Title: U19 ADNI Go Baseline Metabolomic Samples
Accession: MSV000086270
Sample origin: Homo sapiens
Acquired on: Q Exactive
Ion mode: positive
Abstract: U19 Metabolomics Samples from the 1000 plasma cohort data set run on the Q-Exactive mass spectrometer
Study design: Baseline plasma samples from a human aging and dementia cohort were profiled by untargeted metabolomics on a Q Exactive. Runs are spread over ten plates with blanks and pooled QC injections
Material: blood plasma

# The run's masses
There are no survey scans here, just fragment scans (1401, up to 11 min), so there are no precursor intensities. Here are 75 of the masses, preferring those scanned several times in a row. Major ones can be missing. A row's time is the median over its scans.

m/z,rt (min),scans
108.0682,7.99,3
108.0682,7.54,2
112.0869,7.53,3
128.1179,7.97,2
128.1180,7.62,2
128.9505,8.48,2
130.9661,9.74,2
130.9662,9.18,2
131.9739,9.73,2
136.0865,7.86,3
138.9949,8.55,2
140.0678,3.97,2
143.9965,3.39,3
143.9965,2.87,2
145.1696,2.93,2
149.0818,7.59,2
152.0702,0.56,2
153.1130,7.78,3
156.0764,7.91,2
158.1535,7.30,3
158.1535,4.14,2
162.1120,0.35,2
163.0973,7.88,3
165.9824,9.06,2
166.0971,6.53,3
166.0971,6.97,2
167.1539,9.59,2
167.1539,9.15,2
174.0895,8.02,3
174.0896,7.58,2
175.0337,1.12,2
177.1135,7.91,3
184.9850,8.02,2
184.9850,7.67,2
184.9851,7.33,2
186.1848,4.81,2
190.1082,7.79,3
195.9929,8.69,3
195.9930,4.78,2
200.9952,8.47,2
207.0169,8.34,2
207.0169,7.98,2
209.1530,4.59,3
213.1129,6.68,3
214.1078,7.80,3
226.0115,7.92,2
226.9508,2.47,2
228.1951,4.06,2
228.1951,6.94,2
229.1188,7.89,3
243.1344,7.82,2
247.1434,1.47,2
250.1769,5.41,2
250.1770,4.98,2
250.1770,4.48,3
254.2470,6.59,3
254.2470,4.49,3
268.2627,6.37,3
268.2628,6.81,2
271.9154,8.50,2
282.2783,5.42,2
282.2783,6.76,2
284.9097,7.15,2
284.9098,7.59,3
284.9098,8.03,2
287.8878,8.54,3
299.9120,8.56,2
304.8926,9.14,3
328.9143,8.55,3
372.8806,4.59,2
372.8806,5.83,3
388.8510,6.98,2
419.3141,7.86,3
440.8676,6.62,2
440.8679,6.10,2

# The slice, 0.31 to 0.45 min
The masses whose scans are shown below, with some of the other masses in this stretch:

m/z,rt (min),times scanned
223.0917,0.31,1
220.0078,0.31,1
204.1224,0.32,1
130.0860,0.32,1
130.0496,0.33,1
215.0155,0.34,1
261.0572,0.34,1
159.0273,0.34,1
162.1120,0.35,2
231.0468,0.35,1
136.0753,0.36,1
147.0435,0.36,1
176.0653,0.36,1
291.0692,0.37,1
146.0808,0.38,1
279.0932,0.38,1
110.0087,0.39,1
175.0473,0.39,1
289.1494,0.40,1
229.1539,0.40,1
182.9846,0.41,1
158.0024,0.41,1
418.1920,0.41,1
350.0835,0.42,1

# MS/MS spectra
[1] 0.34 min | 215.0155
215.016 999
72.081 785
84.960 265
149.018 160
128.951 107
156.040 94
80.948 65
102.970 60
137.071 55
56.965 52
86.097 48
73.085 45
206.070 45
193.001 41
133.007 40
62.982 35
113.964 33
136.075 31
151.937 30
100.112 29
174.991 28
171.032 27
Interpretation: Tentative composition C6H8NaO7+. A better scan would help confirm this. Some main peaks are unassigned, so the spectrum may be mixed.

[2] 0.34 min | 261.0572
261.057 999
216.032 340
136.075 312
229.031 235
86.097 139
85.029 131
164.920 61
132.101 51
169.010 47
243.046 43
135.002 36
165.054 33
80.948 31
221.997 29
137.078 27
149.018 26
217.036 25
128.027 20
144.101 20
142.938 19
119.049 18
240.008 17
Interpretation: Precursor loses H2O to 243.046, CH4O to 229.031. Small ions: 85.029 C4H5O2+.

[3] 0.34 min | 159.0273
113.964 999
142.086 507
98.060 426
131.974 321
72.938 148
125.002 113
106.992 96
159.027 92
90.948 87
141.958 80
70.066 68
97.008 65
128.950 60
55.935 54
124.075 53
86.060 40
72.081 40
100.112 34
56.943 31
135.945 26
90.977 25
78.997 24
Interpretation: Likely inorganic or metal-containing ion. A better scan would help confirm this.

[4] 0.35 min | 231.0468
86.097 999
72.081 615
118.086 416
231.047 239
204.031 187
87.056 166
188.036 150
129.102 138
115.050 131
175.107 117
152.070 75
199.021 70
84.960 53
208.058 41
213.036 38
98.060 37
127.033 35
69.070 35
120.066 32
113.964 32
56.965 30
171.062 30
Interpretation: Small ions: 115.050 C4H7N2O2+.

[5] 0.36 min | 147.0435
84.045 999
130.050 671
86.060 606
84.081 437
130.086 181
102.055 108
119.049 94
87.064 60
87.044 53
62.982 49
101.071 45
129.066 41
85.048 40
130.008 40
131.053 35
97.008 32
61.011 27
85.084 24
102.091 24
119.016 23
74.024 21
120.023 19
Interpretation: Small ions: 86.060 C4H8NO+, 84.081 C5H10N+, 84.045 C4H6NO+.

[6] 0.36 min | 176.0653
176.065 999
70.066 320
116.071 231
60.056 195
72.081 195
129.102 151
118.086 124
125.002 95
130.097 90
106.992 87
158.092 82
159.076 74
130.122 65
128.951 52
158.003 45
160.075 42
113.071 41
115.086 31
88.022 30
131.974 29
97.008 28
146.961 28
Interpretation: Small ions: 113.071 C5H9N2O+.

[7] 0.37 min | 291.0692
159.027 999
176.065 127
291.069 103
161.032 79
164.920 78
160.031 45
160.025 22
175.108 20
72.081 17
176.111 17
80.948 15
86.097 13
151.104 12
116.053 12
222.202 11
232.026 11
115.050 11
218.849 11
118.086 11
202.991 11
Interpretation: [M+Na]+ of C10H12N4O5, probably Inosine, O=c1nc[nH]c2c1ncn2C1OC(CO)C(O)C1O. Likely class: Purine nucleosides.
Structure candidates for C10H12N4O5 [M+Na]+, most likely first: Inosine, O=c1nc[nH]c2c1ncn2C1OC(CO)C(O)C1O, p=0.81; Allopurinol riboside, OCC1OC(n2ncc3c(O)ncnc32)C(O)C1O, p=0.03; something else, p=0.16
Peak assignments: m/z 291.069 C10H12N4NaO5+ (precursor); m/z 159.027 C5H4N4NaO+ (C5H8O4 lost)

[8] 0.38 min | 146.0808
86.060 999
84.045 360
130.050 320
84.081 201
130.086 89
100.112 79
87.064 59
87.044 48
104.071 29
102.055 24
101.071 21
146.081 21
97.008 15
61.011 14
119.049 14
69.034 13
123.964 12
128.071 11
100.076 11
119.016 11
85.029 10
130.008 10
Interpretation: [M+H]+ of C6H11NO3, probably 4-acetamidobutanoate, CC(=O)NCCCC(=O)O. Likely class: Carboxylic acids and derivatives.
Structure candidates for C6H11NO3 [M+H]+, most likely first: 4-acetamidobutanoate, CC(=O)NCCCC(=O)O, p=0.83; something else, p=0.17
Peak assignments: m/z 146.081 C6H12NO3+ (precursor); m/z 130.050 C5H8NO3+ (CH4 lost); m/z 87.044 C4H7O2+ (C2H5NO lost); m/z 86.060 C4H8NO+ (C2H4O2 lost); m/z 84.081 C5H10N+ (CH2O3 lost); m/z 84.045 C4H6NO+ (C2H6O2 lost)

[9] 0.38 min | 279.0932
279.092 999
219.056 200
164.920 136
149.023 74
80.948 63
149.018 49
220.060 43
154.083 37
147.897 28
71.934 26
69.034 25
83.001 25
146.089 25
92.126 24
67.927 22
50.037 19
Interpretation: Tentative composition C18H16OP+. A better scan would help confirm this.

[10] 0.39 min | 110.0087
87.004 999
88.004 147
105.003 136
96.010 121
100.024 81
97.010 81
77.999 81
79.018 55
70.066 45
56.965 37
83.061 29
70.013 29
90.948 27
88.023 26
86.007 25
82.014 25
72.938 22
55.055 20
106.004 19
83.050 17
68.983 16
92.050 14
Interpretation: Likely magnesium adduct ion: MgC3H4NO2+.

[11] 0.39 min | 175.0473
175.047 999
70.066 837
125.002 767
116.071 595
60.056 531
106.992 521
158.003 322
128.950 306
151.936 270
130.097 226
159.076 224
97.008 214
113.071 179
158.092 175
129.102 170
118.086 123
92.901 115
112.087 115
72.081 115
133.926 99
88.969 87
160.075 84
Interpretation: Tentative composition C7H8N2NaO2+. Another ion of the same compound would help confirm this. Some main peaks are unassigned, so the spectrum may be mixed.

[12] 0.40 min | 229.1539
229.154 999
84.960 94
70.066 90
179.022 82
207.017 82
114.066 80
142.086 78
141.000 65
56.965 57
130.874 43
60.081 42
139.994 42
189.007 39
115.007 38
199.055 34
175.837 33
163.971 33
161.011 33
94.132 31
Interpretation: Tentative composition C11H21N2O3+. A better scan would help confirm this.

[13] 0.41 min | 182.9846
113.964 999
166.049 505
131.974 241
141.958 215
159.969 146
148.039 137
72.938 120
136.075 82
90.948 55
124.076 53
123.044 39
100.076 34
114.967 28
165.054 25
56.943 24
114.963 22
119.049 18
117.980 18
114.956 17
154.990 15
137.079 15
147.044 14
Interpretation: Likely inorganic or metal-containing ion.

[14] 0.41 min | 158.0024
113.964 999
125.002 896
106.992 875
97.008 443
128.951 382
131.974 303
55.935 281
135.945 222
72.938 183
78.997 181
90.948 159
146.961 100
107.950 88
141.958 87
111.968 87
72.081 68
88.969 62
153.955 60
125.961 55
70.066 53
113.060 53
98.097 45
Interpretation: Likely inorganic or metal-containing ion. A better scan would help confirm this.

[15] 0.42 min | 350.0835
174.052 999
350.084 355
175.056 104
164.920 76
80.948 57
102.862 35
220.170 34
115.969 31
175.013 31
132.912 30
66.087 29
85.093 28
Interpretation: [M+Na]+ of C14H17NO8; probably Acetaminophen glucuronide, CC(=O)Nc1ccc(OC2OC(C(=O)O)C(O)C(O)C2O)cc1 or a near isomer. Likely class: Organooxygen compounds.
Peak assignments: m/z 350.084 C14H17NNaO8+ (precursor); m/z 174.052 C8H9NNaO2+ (C6H8O6 lost)

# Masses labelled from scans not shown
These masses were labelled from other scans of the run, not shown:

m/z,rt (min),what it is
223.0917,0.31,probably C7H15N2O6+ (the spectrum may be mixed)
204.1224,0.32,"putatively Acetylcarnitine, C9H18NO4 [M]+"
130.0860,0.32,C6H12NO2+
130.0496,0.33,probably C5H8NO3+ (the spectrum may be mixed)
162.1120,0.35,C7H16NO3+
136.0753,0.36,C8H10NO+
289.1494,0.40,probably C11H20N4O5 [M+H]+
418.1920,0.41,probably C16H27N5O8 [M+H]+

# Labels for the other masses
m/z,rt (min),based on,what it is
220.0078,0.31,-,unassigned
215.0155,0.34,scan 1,tentatively C6H8NaO7+ (the spectrum may be mixed)
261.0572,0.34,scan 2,unassigned
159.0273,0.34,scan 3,probably an inorganic or metal-containing ion
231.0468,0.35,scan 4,unassigned
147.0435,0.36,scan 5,unassigned
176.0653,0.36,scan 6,unassigned
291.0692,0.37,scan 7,"likely Inosine, C10H12N4O5 [M+Na]+"
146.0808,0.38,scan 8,"likely 4-acetamidobutanoate, C6H11NO3 [M+H]+"
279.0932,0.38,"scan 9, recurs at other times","tentatively C18H16OP+ (perhaps background, or a peak's tail)"
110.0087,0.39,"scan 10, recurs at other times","probably a magnesium adduct ion (perhaps background, or a peak's tail)"
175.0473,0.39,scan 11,tentatively C7H8N2NaO2+ (the spectrum may be mixed)
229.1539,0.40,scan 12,tentatively C11H21N2O3+
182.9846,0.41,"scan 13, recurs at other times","probably an inorganic or metal-containing ion (perhaps background, or a peak's tail)"
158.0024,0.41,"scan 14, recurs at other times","probably an inorganic or metal-containing ion (perhaps background, or a peak's tail)"
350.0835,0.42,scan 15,"likely Acetaminophen glucuronide or an isomer, C14H17NO8 [M+Na]+"